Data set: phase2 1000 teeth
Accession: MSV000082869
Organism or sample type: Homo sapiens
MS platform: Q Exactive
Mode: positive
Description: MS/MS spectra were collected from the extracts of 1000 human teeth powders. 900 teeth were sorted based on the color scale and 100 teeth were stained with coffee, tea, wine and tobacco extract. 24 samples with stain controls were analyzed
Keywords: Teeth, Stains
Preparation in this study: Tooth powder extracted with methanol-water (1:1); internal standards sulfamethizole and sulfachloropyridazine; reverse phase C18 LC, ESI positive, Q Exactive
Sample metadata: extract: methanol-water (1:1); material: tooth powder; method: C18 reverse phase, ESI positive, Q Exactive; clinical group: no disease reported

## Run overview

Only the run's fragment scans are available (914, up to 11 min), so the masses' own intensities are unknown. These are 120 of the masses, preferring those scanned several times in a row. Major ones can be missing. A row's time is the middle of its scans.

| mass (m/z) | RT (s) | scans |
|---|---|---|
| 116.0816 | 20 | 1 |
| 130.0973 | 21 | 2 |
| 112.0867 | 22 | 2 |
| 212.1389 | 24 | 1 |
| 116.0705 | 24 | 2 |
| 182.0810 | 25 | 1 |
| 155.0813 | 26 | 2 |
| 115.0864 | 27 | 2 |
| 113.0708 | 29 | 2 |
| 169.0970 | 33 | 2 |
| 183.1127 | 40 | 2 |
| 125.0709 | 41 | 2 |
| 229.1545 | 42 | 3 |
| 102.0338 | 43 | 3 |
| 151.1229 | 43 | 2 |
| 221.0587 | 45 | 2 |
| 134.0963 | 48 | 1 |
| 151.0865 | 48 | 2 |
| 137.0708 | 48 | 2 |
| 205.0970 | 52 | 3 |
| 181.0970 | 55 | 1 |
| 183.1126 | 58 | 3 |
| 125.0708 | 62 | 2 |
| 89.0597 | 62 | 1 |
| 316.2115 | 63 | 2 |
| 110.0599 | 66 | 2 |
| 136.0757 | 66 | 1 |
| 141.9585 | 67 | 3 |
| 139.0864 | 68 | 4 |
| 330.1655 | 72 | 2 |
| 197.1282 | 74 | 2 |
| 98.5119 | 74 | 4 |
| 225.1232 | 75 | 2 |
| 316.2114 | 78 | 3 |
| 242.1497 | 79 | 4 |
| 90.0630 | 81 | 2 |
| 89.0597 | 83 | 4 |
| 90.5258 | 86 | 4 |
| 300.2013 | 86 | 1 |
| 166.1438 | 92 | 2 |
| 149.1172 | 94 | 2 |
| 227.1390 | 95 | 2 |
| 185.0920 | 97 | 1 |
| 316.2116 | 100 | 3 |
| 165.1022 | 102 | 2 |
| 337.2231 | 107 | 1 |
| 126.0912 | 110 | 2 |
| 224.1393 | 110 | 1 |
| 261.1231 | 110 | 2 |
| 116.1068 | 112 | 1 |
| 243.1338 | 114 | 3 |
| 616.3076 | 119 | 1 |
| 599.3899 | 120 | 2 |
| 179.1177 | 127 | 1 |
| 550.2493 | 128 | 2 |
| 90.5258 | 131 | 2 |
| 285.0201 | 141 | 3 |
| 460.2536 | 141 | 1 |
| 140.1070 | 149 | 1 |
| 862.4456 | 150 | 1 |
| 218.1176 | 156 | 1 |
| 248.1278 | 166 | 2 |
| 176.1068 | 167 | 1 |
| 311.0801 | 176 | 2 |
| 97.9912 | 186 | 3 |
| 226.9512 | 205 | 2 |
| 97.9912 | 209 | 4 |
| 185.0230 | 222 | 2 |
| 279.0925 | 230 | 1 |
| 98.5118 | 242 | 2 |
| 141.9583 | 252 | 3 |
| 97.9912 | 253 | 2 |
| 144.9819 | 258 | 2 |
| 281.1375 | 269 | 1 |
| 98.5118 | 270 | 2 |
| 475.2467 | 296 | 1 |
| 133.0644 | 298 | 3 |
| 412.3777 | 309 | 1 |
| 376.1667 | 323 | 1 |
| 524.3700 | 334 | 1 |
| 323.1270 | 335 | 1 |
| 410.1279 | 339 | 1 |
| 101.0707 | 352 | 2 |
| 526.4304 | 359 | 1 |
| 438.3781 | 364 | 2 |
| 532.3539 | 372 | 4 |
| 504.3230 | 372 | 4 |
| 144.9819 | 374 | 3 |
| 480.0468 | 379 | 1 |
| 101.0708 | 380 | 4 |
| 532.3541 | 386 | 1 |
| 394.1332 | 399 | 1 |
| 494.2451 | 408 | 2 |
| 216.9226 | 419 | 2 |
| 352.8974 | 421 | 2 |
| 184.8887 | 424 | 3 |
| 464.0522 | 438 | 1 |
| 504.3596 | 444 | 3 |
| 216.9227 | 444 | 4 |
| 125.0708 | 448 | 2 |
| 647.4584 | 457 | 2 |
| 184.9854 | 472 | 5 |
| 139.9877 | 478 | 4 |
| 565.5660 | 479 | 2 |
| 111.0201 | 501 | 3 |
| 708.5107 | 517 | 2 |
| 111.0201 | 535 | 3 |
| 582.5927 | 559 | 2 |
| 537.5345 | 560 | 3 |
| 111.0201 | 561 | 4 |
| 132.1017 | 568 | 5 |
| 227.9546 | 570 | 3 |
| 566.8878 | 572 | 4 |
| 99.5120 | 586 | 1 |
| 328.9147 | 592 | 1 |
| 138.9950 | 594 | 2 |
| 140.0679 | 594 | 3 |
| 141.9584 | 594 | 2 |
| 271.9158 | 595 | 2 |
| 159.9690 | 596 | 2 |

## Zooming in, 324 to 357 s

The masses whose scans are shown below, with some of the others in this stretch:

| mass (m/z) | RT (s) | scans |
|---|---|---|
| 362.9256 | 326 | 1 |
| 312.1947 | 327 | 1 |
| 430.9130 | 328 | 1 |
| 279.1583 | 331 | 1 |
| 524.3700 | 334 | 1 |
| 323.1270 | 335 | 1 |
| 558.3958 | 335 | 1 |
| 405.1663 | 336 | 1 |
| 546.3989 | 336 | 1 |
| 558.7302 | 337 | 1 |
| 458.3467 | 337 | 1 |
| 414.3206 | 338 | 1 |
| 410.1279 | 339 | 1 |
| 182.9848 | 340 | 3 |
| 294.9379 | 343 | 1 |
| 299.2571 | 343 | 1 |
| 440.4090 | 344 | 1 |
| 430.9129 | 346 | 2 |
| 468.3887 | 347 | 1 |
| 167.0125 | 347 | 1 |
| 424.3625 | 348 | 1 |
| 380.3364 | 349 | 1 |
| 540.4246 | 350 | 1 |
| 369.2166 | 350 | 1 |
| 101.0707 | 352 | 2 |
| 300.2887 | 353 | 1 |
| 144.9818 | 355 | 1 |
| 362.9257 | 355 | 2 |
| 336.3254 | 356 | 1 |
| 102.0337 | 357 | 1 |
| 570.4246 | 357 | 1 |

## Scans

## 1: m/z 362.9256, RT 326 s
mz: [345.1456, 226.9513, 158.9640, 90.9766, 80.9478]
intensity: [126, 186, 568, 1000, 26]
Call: Reads as salt cluster ion. (p = 0.80)

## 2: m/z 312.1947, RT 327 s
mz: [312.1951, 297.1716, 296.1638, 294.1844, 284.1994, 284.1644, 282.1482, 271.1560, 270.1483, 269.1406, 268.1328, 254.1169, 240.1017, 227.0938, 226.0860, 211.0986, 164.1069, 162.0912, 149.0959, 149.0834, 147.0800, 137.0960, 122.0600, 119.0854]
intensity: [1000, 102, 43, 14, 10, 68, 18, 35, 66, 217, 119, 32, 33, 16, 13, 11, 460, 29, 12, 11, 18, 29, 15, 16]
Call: Tentatively CC1=CC(=O)C(C(C)C)=CC1=Nc1cc(C(C)C)c(O)cc1C or a related isomer (C20H25NO2, [M+H]+). (p = 0.51).
Annotated peaks:
  312.1951: C20H26NO2+ (precursor)
  297.1716: C19H23NO2+•
  296.1638: C19H22NO2+ loss of CH4
  284.1644: C18H22NO2+ loss of C2H4
  270.1483: C17H20NO2+ loss of C3H6
  269.1406: C17H19NO2+•
  268.1328: C17H18NO2+ loss of C3H8
  254.1169: C16H16NO2+ loss of C4H10
  240.1017: C15H14NO2+ loss of C5H12
  164.1069: C10H14NO+
  162.0912: C10H12NO+
  137.0960: C9H13O+
Possible structures for C20H25NO2 [M+H]+ (probability):
  CC1=CC(=O)C(C(C)C)=CC1=Nc1cc(C(C)C)c(O)cc1C, p=0.41
  none of these, p=0.59

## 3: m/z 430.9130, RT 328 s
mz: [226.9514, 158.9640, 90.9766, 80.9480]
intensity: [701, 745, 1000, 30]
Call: Reads as salt cluster ion. (p = 0.84)

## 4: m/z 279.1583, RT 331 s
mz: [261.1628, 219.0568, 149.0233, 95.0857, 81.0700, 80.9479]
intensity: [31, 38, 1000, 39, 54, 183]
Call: Tentatively Dibutyl phthalate, CCCCOC(=O)c1ccccc1C(=O)OCCCC or a related isomer (C16H22O4, [M+H]+). (p = 0.51). Likely class: Benzene and substituted derivatives.
Annotated peaks:
  149.0233: C8H5O3+
  81.0700: C6H9+

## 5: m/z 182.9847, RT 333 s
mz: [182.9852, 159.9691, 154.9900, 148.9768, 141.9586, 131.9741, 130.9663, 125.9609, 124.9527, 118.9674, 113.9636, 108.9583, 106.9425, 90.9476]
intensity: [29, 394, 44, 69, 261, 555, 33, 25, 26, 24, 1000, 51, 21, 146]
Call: Reads as inorganic or metal-containing ion. (p = 0.80)

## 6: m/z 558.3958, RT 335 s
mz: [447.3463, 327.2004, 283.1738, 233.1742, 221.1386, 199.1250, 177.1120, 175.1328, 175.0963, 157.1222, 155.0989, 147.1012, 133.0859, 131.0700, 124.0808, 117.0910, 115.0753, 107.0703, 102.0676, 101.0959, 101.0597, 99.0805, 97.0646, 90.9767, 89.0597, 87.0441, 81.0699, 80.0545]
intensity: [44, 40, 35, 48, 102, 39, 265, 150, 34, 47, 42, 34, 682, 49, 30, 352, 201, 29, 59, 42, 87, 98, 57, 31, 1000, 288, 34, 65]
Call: Best ion formula, uncertain: C30H56NO8+. Another ion of the same compound would help confirm this. (p = 0.51).
Annotated peaks:
  447.3463: C28H47O4+
  327.2004: C14H31O8+
  233.1742: C12H25O4+
  175.1328: C9H19O3+
  157.1222: C9H17O2+
  131.0700: C6H11O3+
  117.0910: C6H13O2+
  115.0753: C6H11O2+
  101.0959: C6H13O+
  101.0597: C5H9O2+
  99.0805: C6H11O+
  97.0646: C6H9O+
  87.0441: C4H7O2+

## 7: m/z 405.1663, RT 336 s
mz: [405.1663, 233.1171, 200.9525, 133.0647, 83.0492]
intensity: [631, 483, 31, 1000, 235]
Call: Best ion formula, uncertain: C23H26NaO5+. This scan alone may not settle the call. (p = 0.69).
Annotated peaks:
  405.1663: C23H26NaO5+ (precursor)
  233.1171: C14H17O3+
  133.0647: C9H9O+
  83.0492: C5H7O+
Possible structures for C23H26O5 [M+Na]+ (probability):
  COc1ccc(C2CC(=O)c3c(OC)cc(OC)c(CC=C(C)C)c3O2)cc1, p=0.13
  none of these, p=0.87

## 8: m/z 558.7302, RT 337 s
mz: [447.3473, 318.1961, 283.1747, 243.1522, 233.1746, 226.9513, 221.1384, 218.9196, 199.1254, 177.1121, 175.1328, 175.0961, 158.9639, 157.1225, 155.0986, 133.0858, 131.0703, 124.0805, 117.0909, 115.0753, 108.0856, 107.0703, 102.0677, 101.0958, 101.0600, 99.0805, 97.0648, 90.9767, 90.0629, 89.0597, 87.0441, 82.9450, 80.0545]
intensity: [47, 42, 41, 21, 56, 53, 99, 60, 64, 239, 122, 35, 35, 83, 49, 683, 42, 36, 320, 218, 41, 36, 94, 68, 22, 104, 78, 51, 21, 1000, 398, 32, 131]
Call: By mass alone: 157.1225 C9H17O2+, 115.0753 C6H11O2+, 99.0805 C6H11O+, 97.0648 C6H9O+, 89.0597 C4H9O2+, 87.0441 C4H7O2+. Possible markers: 89.0597 (polyethylene glycol unit).

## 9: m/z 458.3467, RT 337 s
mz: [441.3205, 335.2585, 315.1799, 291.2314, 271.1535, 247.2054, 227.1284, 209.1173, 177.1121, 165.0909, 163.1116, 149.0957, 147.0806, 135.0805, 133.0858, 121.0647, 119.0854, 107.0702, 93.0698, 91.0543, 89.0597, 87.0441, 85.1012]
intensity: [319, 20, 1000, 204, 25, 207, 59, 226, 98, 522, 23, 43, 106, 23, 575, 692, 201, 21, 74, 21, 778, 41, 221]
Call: Likely formula C25H44O6 ([M+NH4]+, ion C25H48NO6+). (p = 1.00). Likely class: Benzene and substituted derivatives.
Annotated peaks:
  441.3205: C25H45O6+ loss of NH3
  315.1799: C16H27O6+
  247.2054: C17H27O+
  227.1284: C12H19O4+
  209.1173: C12H17O3+
  165.0909: C10H13O2+
  149.0957: C10H13O+
  147.0806: C10H11O+
  121.0647: C8H9O+
  119.0854: C9H11+
  93.0698: C7H9+
  87.0441: C4H7O2+
  85.1012: C6H13+
Possible structures for C25H44O6 [M+NH4]+ (probability):
  CCCCCCC(C)(C)c1ccc(OCCOCCOCCOCCOCCO)cc1, p=0.28
  CCCCCCCCCc1ccc(OCCOCCOCCOCCOCCO)cc1, p=0.14
  none of these, p=0.58

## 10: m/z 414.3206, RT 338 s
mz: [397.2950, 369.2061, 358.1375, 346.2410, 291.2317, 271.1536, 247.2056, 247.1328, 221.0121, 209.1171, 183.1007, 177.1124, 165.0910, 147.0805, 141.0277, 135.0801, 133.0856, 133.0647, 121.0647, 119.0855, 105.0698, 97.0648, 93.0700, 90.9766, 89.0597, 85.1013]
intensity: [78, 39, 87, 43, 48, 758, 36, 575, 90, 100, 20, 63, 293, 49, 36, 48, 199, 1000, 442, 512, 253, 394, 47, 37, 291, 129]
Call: Likely formula C23H40O5 ([M+NH4]+, ion C23H44NO5+). (p = 0.99). Likely class: Phenol ethers.
Annotated peaks:
  397.2950: C23H41O5+ loss of NH3
  271.1536: C14H23O5+
  209.1171: C12H17O3+
  165.0910: C10H13O2+
  147.0805: C10H11O+
  135.0801: C9H11O+
  133.0647: C9H9O+
  121.0647: C8H9O+
  119.0855: C9H11+
  105.0698: C8H9+
  97.0648: C6H9O+
  93.0700: C7H9+
  85.1013: C6H13+
Possible structures for C23H40O5 [M+NH4]+ (probability):
  nonoxynol 4, CCCCCCCCCc1ccc(OCCOCCOCCOCCO)cc1, p=0.28
  CCCCCCC(C)(C)c1ccc(OCCOCCOCCOCCO)cc1, p=0.24
  none of these, p=0.48

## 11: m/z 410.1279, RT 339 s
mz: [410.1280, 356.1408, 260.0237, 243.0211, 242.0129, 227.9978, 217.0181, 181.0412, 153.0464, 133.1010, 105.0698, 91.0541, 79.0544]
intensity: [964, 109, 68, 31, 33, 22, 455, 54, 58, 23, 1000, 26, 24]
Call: Likely formula C21H25Cl2NO3 ([M+H]+, ion C21H26Cl2NO3+). (p = 0.87).
Annotated peaks:
  410.1280: C21H26Cl2NO3+ (precursor)
  356.1408: C21H23ClNO2+
  260.0237: C11H12Cl2NO2+
  217.0181: C10H11Cl2O+
  181.0412: C10H10ClO+
  153.0464: C9H10Cl+
  105.0698: C8H9+

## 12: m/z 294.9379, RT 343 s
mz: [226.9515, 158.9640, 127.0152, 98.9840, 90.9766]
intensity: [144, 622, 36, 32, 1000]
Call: Reads as salt cluster ion. (p = 0.80)

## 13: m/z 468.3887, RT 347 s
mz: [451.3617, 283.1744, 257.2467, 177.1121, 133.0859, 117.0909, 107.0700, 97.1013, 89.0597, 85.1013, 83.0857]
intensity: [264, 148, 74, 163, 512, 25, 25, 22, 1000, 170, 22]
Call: Likely formula C24H50O7 ([M+NH4]+, ion C24H54NO7+). (p = 0.82). Likely class: Organooxygen compounds.
Annotated peaks:
  451.3617: C24H51O7+ loss of NH3
  283.1744: C12H27O7+
  257.2467: C16H33O2+
  85.1013: C6H13+
Possible structures for C24H50O7 [M+NH4]+ (probability):
  Hexaethylene glycol monododecyl ether, CCCCCCCCCCCCOCCOCCOCCOCCOCCOCCO, p=0.38
  CCCCCCCCCCC(C)OCCOCCOCCOCCOCCOCCO (in silico), p=0.05
  none of these, p=0.57

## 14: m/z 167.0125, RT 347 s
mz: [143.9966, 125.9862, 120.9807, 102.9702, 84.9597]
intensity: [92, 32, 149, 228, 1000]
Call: Reads as inorganic or metal-containing ion. (p = 0.80)

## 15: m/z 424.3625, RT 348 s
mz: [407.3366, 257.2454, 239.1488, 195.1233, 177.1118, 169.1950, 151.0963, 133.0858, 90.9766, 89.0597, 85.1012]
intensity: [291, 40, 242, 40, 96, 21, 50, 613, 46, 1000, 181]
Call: Likely Laureth-5, CCCCCCCCCCCCOCCOCCOCCOCCOCCO or a close isomer (C22H46O6, [M+NH4]+). (p = 0.82). Likely class: Organooxygen compounds.
Annotated peaks:
  407.3366: C22H47O6+ loss of NH3
  239.1488: C10H23O6+
  195.1233: C8H19O5+
  151.0963: C6H15O4+
  85.1012: C6H13+

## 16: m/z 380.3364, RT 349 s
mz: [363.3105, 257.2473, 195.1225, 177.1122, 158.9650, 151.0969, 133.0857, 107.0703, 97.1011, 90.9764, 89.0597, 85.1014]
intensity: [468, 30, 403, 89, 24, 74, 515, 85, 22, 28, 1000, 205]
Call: Likely 3,6,9,12-Tetraoxatetracosan-1-ol, CCCCCCCCCCCCOCCOCCOCCOCCO or a close isomer (C20H42O5, [M+NH4]+). (p = 0.83). Likely class: Organooxygen compounds.
Annotated peaks:
  363.3105: C20H43O5+ loss of NH3
  195.1225: C8H19O5+
  151.0969: C6H15O4+
  107.0703: C4H11O3+
  85.1014: C6H13+

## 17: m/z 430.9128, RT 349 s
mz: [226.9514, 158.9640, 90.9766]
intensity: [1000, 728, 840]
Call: Reads as salt cluster ion. (p = 0.80)

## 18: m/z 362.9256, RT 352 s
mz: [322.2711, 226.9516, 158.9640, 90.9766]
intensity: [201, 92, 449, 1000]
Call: Reads as salt cluster ion. (p = 0.80)

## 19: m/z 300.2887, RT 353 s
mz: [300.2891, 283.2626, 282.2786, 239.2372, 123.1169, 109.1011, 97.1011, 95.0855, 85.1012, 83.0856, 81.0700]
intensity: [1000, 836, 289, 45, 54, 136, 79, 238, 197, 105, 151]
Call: Likely Palmitoylethanolamide, CCCCCCCCCCCCCCCC(=O)NCCO or a close isomer (C18H37NO2, [M+H]+). (p = 0.76). Likely class: Organonitrogen compounds.
Annotated peaks:
  300.2891: C18H38NO2+ (precursor)
  283.2626: C18H35O2+ loss of NH3
  282.2786: C18H36NO+ loss of H2O
  239.2372: C16H31O+ loss of C2H7NO
  123.1169: C9H15+
  109.1011: C8H13+
  97.1011: C7H13+
  95.0855: C7H11+
  85.1012: C6H13+
  83.0856: C6H11+
  81.0700: C6H9+

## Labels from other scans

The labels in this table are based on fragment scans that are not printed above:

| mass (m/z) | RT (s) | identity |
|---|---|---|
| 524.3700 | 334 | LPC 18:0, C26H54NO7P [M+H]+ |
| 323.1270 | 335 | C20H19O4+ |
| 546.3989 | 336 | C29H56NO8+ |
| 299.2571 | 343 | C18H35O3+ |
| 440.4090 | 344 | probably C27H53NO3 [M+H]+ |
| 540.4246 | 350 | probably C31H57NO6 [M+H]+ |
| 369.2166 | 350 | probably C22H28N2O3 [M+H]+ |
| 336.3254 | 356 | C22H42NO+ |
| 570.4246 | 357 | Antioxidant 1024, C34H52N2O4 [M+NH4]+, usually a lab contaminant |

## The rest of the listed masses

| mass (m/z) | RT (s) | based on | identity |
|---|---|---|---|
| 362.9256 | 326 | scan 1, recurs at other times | probably a salt cluster ion (perhaps background, or a peak's tail) |
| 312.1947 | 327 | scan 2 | tentatively CC1=CC(=O)C(C(C)C)=CC1=Nc1cc(C(C)C)c(O)cc1C or an isomer, C20H25NO2 [M+H]+ |
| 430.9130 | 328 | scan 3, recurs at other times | probably a salt cluster ion (perhaps background, or a peak's tail) |
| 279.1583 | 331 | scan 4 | tentatively Dibutyl phthalate or an isomer, C16H22O4 [M+H]+, usually a lab contaminant |
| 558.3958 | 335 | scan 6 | tentatively C30H56NO8+ |
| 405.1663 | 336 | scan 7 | tentatively C23H26NaO5+ |
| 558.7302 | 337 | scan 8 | unknown |
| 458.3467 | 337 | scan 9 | probably C25H44O6 [M+NH4]+ |
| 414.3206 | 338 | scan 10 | probably C23H40O5 [M+NH4]+ |
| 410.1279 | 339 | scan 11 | probably C21H25Cl2NO3 [M+H]+ |
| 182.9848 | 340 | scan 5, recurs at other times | probably an inorganic or metal-containing ion (perhaps background, or a peak's tail) |
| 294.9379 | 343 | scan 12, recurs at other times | probably a salt cluster ion (perhaps background, or a peak's tail) |
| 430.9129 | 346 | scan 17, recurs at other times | probably a salt cluster ion (perhaps background, or a peak's tail) |
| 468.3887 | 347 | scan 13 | probably C24H50O7 [M+NH4]+ |
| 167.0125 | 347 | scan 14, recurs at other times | probably an inorganic or metal-containing ion (perhaps background, or a peak's tail) |
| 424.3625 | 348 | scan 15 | likely Laureth-5 or an isomer, C22H46O6 [M+NH4]+, usually a lab contaminant |
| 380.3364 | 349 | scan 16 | likely 3,6,9,12-Tetraoxatetracosan-1-ol or an isomer, C20H42O5 [M+NH4]+, usually a lab contaminant |
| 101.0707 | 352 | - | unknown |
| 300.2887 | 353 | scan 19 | likely Palmitoylethanolamide or an isomer, C18H37NO2 [M+H]+ |
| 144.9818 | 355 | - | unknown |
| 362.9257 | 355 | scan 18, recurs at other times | probably a salt cluster ion (perhaps background, or a peak's tail) |
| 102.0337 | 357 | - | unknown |